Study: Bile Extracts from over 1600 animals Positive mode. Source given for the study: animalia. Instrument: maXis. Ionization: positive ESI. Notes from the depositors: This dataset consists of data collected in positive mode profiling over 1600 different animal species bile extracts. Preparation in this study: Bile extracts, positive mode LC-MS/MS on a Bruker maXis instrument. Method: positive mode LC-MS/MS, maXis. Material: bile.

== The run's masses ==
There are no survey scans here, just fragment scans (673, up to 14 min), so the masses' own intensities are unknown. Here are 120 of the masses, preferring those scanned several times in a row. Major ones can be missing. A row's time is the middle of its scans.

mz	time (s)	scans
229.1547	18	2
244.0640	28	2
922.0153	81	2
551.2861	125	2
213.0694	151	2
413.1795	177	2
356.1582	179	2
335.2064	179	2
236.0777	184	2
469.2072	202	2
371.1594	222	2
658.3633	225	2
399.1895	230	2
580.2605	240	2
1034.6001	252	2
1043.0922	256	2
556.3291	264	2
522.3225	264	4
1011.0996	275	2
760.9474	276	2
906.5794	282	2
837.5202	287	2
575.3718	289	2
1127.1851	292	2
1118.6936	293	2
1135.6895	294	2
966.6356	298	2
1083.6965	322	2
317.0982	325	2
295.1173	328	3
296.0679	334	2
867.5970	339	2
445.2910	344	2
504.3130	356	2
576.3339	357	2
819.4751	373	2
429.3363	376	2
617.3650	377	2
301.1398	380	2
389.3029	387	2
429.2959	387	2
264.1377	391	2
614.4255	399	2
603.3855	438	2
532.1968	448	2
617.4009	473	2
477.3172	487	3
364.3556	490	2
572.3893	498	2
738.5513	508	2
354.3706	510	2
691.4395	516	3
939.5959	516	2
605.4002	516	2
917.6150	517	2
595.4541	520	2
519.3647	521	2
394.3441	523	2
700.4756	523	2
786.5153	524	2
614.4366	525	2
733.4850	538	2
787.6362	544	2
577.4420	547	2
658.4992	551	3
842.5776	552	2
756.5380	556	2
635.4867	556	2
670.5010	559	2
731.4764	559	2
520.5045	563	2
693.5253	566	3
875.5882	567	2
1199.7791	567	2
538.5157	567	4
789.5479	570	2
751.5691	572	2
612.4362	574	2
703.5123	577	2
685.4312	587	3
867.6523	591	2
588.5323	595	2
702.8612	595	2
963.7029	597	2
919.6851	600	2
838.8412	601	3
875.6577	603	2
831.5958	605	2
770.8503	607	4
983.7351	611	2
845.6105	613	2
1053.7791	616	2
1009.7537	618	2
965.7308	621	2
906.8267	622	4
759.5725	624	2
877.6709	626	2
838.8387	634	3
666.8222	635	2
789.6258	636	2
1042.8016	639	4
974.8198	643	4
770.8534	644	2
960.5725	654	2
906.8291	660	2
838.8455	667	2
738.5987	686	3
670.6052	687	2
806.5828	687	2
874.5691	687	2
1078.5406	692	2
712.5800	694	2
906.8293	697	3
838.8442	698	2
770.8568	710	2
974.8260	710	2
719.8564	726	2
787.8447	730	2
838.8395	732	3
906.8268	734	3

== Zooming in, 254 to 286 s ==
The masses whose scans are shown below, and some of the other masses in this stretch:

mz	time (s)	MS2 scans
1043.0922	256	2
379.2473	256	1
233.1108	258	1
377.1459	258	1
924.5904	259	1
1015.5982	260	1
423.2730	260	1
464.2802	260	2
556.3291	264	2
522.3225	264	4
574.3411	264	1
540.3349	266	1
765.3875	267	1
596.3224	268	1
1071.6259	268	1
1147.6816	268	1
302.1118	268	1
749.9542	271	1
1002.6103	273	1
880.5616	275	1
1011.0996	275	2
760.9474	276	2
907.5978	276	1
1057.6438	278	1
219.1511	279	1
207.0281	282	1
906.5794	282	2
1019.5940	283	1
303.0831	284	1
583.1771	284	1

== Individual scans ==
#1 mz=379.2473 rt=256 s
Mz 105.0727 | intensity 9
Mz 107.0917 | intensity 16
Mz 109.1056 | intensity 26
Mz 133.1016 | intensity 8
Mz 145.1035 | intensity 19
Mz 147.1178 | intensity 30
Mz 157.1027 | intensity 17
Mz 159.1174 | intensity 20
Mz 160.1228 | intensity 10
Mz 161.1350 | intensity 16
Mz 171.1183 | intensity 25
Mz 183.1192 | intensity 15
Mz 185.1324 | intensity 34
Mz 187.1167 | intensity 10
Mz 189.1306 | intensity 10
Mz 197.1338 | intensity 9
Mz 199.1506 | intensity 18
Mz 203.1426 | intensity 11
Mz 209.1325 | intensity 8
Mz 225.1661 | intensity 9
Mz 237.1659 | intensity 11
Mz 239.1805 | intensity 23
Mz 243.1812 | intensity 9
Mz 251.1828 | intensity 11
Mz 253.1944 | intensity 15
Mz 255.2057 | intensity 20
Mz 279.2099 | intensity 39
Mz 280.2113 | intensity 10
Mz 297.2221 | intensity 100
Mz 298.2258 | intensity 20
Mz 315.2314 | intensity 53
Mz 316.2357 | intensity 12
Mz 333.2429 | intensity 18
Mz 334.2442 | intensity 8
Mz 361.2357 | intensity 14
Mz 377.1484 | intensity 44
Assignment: Likely formula C22H34O5 ([M+H]+, ion C22H35O5+).
Peak formulas, by exact mass: 133.1016 C10H13+ | 147.1178 C11H15+ | 157.1027 C12H13+ | 159.1174 C12H15+ | 171.1183 C13H15+ | 185.1324 C14H17+ | 197.1338 C15H17+ | 199.1506 C15H19+ | 203.1426 C14H19O+ | 251.1828 C12H27O5+ | 253.1944 C19H25+ | 279.2099 C21H27+ | 297.2221 C21H29O+ | 315.2314 C21H31O2+ | 333.2429 C21H33O3+ | 361.2357 C22H33O4+

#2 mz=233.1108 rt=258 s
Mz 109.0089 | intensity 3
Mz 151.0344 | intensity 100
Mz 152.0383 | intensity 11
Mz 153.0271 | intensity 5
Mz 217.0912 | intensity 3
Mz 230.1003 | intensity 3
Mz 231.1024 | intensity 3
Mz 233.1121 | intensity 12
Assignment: Likely N-Cyclohexyl-1,3-benzothiazol-2-amine, c1ccc2sc(NC3CCCCC3)nc2c1 (C13H16N2S, [M+H]+). Likely class: Benzothiazoles.
Peak formulas, by exact mass: 151.0344 C7H7N2S+ | 233.1121 C13H17N2S+ (precursor)
Possible structures for C13H16N2S [M+H]+ (probability): N-Cyclohexyl-1,3-benzothiazol-2-amine, c1ccc2sc(NC3CCCCC3)nc2c1 76% | something else 24%

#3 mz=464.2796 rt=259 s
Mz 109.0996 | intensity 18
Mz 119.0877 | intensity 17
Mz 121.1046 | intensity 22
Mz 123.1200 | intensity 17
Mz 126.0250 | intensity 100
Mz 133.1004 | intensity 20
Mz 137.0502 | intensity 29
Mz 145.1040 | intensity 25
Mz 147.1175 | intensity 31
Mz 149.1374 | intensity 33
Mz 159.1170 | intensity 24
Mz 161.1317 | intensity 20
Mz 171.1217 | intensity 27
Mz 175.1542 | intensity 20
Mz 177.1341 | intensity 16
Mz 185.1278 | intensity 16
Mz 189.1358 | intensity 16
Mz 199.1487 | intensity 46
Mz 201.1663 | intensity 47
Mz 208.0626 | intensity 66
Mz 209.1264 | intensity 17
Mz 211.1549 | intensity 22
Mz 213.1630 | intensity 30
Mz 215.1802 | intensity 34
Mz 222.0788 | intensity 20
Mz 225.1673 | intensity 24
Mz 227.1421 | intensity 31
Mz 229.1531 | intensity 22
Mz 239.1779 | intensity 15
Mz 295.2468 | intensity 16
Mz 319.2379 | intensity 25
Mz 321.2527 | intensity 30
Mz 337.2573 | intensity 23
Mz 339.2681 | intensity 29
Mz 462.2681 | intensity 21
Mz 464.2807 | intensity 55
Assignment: Tentative composition C26H42NO4S+.
Peak formulas, by exact mass: 109.0996 C8H13+ | 119.0877 C6H15S+ | 133.1004 C10H13+ | 145.1040 C8H17S+ | 147.1175 C11H15+ | 159.1170 C12H15+ | 161.1317 C12H17+ | 171.1217 C10H19S+ | 199.1487 C15H19+ | 213.1630 C16H21+ | 215.1802 C16H23+ | 225.1673 C14H25S+ | 227.1421 C16H19O+ | 239.1779 C18H23+ | 295.2468 C19H35S+ | 337.2573 C21H37OS+ | 464.2807 C26H42NO4S+ (precursor)

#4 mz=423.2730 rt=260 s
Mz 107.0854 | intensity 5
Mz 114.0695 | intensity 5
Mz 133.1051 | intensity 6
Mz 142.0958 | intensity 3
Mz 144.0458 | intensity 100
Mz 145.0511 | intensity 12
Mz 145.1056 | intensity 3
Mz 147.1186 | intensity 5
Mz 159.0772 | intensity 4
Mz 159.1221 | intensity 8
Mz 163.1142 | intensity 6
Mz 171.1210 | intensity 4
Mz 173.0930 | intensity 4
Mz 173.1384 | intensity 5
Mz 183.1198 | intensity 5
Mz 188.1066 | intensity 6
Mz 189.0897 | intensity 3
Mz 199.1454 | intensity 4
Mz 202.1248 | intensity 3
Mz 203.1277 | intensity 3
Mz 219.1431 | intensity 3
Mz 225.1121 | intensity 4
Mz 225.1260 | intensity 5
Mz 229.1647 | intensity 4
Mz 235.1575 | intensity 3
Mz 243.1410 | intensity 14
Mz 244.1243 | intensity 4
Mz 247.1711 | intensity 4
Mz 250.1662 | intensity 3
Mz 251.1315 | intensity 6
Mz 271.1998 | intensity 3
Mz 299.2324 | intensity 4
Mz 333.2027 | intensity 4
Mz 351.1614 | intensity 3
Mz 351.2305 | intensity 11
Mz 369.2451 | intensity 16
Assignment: The ion is C24H39O6+. This scan alone may not settle the call. Much of the strong signal is not assigned to this ion.

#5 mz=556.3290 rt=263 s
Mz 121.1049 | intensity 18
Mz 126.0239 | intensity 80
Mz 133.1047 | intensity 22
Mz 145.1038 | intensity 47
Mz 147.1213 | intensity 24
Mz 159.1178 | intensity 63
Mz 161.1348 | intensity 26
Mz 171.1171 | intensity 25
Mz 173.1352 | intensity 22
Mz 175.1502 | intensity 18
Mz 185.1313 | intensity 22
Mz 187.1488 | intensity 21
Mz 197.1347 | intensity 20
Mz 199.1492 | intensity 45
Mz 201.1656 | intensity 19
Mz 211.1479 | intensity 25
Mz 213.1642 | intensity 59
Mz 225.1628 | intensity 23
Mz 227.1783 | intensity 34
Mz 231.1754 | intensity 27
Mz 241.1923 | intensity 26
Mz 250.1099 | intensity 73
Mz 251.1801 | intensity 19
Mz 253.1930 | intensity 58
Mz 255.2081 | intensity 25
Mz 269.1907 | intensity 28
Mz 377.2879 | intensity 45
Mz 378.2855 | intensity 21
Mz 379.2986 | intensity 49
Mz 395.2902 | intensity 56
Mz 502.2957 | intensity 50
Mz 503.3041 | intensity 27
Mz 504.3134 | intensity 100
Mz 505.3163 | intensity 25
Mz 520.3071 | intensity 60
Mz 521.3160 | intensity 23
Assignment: The ion is C29H50NO7S+. Likely class: Steroids and steroid derivatives.
Peak formulas, by exact mass: 126.0239 C2H8NO3S+ | 133.1047 C7H17S+ | 145.1038 C8H17S+ | 147.1213 C8H19S+ | 159.1178 C12H15+ | 161.1348 C9H21S+ | 171.1171 C13H15+ | 173.1352 C10H21S+ | 185.1313 C14H17+ | 187.1488 C14H19+ | 199.1492 C15H19+ | 211.1479 C16H19+ | 213.1642 C16H21+ | 225.1628 C17H21+ | 227.1783 C17H23+ | 241.1923 C18H25+ | 253.1930 C19H25+ | 255.2081 C19H27+ | 395.2902 C27H39O2+ | 502.2957 C29H44NO4S+ | 503.3041 C26H47O7S+ | 520.3071 C29H46NO5S+

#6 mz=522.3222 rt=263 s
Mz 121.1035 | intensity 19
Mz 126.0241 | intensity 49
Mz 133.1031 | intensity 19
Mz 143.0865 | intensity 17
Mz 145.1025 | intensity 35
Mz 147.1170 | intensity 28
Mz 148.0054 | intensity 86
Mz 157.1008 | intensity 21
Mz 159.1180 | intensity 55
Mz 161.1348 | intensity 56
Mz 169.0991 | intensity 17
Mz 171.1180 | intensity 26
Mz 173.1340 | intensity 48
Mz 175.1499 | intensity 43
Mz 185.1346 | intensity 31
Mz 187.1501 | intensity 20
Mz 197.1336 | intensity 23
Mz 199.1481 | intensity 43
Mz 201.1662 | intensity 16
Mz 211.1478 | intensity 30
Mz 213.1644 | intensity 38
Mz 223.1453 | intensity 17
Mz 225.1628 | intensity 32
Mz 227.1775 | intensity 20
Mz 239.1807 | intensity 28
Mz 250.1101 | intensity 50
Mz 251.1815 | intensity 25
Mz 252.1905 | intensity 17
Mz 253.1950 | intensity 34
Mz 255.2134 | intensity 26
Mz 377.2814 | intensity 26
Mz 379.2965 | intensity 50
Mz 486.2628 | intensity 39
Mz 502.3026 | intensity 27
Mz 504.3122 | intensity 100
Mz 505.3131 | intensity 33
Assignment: Tentative composition C29H48NO5S+. Likely class: Steroids and steroid derivatives.
Peak formulas, by exact mass: 143.0865 C11H11+ | 145.1025 C11H13+ | 147.1170 C11H15+ | 148.0054 C4H6NO3S+ | 157.1008 C12H13+ | 159.1180 C12H15+ | 161.1348 C9H21S+ | 171.1180 C13H15+ | 197.1336 C15H17+ | 199.1481 C15H19+ | 211.1478 C16H19+ | 213.1644 C16H21+ | 225.1628 C17H21+ | 227.1775 C17H23+ | 253.1950 C19H25+ | 377.2814 C27H37O+ | 379.2965 C27H39O+ | 504.3122 C29H46NO4S+

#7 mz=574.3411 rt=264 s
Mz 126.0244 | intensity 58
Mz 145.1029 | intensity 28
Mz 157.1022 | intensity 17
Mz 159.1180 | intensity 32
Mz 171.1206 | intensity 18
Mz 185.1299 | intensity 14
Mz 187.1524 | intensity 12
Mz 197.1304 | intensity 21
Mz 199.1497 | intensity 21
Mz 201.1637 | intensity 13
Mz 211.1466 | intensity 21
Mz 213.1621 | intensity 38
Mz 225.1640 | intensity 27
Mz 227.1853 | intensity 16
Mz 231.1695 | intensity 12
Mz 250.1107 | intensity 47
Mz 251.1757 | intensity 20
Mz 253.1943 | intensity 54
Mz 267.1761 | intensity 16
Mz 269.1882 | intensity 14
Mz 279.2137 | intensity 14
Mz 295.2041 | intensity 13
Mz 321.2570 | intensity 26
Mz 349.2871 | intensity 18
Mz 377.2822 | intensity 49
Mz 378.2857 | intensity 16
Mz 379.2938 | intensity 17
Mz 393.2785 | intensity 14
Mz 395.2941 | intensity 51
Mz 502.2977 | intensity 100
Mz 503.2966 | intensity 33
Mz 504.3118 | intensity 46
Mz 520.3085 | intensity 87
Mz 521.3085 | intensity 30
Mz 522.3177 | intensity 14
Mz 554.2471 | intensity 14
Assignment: [M+H]+ of C29H51NO8S: CC(CCC(O)C(C)C(=O)NCCS(=O)(=O)O)C1CCC2C3C(O)CC4CC(O)CCC4(C)C3CC(O)C12C, or an isomer much like it. Likely class: Steroids and steroid derivatives.
Peak formulas, by exact mass: 157.1022 C12H13+ | 159.1180 C12H15+ | 171.1206 C10H19S+ | 187.1524 C11H23S+ | 197.1304 C15H17+ | 201.1637 C15H21+ | 211.1466 C16H19+ | 213.1621 C16H21+ | 225.1640 C17H21+ | 227.1853 C14H27S+ | 250.1107 C10H20NO4S+ | 253.1943 C19H25+ | 269.1882 C19H25O+ | 295.2041 C21H27O+ | 349.2871 C26H37+ | 377.2822 C27H37O+ | 502.2977 C29H44NO4S+ | 520.3085 C29H46NO5S+ | 521.3085 C26H49O8S+
Possible structures for C29H51NO8S [M+H]+ (probability): CC(CCC(O)C(C)C(=O)NCCS(=O)(=O)O)C1CCC2C3C(O)CC4CC(O)CCC4(C)C3CC(O)C12C 29% | something else 71%

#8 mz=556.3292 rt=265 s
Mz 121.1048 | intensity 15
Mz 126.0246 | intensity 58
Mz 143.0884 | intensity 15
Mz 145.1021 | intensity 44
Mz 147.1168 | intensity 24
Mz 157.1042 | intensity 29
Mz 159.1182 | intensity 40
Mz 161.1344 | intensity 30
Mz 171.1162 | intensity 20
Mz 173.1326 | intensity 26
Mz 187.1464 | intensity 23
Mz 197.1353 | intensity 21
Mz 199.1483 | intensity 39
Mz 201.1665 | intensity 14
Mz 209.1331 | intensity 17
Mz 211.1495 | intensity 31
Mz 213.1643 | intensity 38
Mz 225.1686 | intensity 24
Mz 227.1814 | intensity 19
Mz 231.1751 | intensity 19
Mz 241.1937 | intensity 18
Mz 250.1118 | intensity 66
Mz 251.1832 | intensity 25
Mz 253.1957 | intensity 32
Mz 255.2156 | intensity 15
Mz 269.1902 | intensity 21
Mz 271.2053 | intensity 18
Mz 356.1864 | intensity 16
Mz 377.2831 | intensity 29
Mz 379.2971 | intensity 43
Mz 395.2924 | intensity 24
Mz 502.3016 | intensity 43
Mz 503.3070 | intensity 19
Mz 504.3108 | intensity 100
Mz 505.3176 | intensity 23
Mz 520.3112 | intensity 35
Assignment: The ion is C29H50NO7S+. Likely class: Steroids and steroid derivatives.
Peak formulas, by exact mass: 143.0884 C8H15S+ | 145.1021 C11H13+ | 147.1168 C11H15+ | 157.1042 C9H17S+ | 159.1182 C12H15+ | 171.1162 C13H15+ | 173.1326 C13H17+ | 187.1464 C14H19+ | 197.1353 C12H21S+ | 199.1483 C15H19+ | 201.1665 C12H25S+ | 209.1331 C16H17+ | 213.1643 C16H21+ | 225.1686 C14H25S+ | 241.1937 C18H25+ | 250.1118 C10H20NO4S+ | 255.2156 C16H31S+ | 269.1902 C19H25O+ | 271.2053 C19H27O+ | 379.2971 C27H39O+ | 395.2924 C27H39O2+ | 502.3016 C29H44NO4S+ | 520.3112 C29H46NO5S+

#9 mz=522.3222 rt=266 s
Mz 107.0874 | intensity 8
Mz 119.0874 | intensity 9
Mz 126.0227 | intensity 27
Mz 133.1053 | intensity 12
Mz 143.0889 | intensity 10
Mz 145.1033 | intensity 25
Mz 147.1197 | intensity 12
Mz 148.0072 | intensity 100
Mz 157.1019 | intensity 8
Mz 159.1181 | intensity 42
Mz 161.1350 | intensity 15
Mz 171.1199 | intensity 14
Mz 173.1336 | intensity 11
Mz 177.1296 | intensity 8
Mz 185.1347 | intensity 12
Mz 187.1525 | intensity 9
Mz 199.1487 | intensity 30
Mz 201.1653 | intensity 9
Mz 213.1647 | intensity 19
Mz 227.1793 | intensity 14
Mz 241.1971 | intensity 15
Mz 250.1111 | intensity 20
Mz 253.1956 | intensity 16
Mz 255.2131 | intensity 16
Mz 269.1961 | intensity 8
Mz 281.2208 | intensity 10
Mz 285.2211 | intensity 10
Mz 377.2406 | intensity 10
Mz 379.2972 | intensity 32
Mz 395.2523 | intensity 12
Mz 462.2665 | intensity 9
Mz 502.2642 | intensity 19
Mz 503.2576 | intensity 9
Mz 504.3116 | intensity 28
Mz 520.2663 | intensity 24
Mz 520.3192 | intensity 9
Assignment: Likely formula C29H51NO7S ([M+H-2H2O]+, ion C29H48NO5S+). Likely class: Steroids and steroid derivatives.
Peak formulas, by exact mass: 107.0874 C8H11+ | 126.0227 C2H8NO3S+ | 133.1053 C7H17S+ | 143.0889 C8H15S+ | 145.1033 C8H17S+ | 147.1197 C8H19S+ | 148.0072 C4H6NO3S+ | 157.1019 C12H13+ | 159.1181 C12H15+ | 161.1350 C9H21S+ | 171.1199 C10H19S+ | 173.1336 C13H17+ | 187.1525 C11H23S+ | 199.1487 C15H19+ | 227.1793 C17H23+ | 250.1111 C10H20NO4S+ | 269.1961 C16H29OS+ | 285.2211 C20H29O+ | 379.2972 C27H39O+ | 462.2665 C26H40NO4S+ | 504.3116 C29H46NO4S+

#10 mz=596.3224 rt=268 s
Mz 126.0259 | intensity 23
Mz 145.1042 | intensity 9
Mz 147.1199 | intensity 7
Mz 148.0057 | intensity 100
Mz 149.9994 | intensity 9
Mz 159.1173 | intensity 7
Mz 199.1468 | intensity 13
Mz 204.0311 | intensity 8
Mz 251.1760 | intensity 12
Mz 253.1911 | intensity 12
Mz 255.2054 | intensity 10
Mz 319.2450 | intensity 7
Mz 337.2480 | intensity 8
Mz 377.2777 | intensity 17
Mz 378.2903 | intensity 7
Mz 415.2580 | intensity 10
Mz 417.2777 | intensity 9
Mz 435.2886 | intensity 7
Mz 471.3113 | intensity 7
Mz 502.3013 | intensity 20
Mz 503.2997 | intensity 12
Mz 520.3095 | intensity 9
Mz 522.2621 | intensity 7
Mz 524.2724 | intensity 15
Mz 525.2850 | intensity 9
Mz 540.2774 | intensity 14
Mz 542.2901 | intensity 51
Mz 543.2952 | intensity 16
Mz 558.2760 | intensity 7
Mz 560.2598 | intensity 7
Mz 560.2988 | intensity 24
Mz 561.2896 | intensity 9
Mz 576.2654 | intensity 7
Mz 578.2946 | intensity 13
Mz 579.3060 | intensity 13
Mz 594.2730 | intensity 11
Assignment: Comes out with scan 7, and together they fit one molecule, C29H51NO8S, as [M+H]+ there and [M+Na]+ here. Tentatively CC(CCC(O)C(C)C(=O)NCCS(=O)(=O)O)C1CCC2C3C(O)CC4CC(O)CCC4(C)C3CC(O)C12C or a related isomer (C29H51NO8S, [M+Na]+). Likely class: Steroids and steroid derivatives.
Peak formulas, by exact mass: 145.1042 C8H17S+ | 147.1199 C8H19S+ | 159.1173 C12H15+ | 337.2480 C22H34NaO+
Possible structures for C29H51NO8S [M+Na]+ (probability): CC(CCC(O)C(C)C(=O)NCCS(=O)(=O)O)C1CCC2C3C(O)CC4CC(O)CCC4(C)C3CC(O)C12C 10% | something else 90%

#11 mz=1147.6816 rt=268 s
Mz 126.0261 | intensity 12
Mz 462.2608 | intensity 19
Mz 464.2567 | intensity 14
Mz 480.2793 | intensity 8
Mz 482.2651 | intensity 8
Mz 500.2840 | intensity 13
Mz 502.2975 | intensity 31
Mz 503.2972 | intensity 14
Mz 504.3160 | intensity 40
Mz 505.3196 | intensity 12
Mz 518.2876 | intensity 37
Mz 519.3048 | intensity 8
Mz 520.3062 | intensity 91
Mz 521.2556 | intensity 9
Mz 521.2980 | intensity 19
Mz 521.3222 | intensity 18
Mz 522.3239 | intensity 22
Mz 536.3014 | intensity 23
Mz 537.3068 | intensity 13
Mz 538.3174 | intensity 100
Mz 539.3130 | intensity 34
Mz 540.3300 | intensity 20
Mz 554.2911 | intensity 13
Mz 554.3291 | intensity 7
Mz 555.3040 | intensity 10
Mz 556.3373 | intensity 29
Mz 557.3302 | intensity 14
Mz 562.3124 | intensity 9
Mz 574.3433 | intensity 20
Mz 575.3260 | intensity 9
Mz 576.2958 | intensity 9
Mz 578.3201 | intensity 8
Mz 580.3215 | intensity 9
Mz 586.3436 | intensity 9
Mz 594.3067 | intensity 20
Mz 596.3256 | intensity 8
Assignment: Elutes with scan 7, and the two masses fit one molecule, C29H51NO8S, as [M+H]+ there and [2M+H]+ here. So this ion is probably C58H103N2O16S2+.

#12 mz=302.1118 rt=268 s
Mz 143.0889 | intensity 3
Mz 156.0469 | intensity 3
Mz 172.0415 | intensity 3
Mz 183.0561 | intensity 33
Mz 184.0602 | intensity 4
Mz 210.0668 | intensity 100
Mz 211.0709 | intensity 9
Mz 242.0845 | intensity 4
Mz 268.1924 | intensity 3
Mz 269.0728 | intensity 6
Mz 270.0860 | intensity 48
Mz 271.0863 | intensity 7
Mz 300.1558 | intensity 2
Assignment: Likely formula C15H15N3O4 ([M+H]+, ion C15H16N3O4+).
Peak formulas, by exact mass: 183.0561 C11H7N2O+ | 210.0668 C12H8N3O+ | 270.0860 C14H12N3O3+

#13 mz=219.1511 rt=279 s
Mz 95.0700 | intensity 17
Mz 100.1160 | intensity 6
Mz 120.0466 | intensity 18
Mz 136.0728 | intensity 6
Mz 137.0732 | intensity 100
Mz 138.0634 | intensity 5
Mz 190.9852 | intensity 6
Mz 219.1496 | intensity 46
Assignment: Tentative formulas, best first: C10H23N2OS+, score 0.11. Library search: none.

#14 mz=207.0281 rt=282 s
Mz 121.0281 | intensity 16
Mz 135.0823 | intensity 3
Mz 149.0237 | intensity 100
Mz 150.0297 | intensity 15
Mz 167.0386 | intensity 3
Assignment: Neutral losses: C3H2O3 to 121.0281. Tentative formulas, best first: C10H7O5+, score 0.87. If C10H7O5+: fragment formulas: 149.0237 C8H5O3+, 121.0281 C7H5O2+. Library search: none.

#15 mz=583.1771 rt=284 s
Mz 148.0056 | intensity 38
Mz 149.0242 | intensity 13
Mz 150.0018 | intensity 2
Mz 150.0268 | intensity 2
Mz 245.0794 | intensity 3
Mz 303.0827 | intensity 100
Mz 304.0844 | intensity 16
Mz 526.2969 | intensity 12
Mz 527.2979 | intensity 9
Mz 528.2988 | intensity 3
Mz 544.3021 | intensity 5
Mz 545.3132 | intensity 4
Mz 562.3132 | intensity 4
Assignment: The ion is C28H32NaO12+. Likely class: Benzene and substituted derivatives.
Peak formulas, by exact mass: 149.0242 C8H5O3+

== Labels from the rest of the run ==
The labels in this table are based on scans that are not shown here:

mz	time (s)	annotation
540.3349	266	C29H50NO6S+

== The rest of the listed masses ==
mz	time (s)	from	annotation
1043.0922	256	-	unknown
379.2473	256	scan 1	probably C22H34O5 [M+H]+
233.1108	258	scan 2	likely N-Cyclohexyl-1,3-benzothiazol-2-amine, C13H16N2S [M+H]+, usually a lab contaminant
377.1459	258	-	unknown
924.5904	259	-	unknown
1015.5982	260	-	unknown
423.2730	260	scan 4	probably C24H39O6+ (the spectrum may be mixed)
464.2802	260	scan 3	tentatively C26H42NO4S+
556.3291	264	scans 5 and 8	C29H50NO7S+
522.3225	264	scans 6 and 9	probably C29H51NO7S [M+H-2H2O]+
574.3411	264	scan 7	CC(CCC(O)C(C)C(=O)NCCS(=O)(=O)O)C1CCC2C3C(O)CC4CC(O)CCC4(C)C3CC(O)C12C or an isomer, C29H51NO8S [M+H]+
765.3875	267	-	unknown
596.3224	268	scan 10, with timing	probably [M+Na]+ of the molecule that gives 574.3411 (C29H51NO8S)
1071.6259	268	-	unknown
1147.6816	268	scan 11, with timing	probably [2M+H]+ of the molecule that gives 574.3411 (C29H51NO8S)
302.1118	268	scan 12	probably C15H15N3O4 [M+H]+
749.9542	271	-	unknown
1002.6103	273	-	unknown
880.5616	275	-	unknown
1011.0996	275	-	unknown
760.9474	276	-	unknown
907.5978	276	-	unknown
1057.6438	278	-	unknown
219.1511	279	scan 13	unknown
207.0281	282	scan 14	unknown
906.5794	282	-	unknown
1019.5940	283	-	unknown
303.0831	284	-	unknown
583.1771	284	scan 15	C28H32NaO12+

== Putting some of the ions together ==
- At 264 s, 3 masses probably come from one molecule, CC(CCC(O)C(C)C(=O)NCCS(=O)(=O)O)C1CCC2C3C(O)CC4CC(O)CCC4(C)C3CC(O)C12C or an isomer (C29H51NO8S): 574.3411 [M+H]+, 596.3224 [M+Na]+ and 1147.6816 [2M+H]+.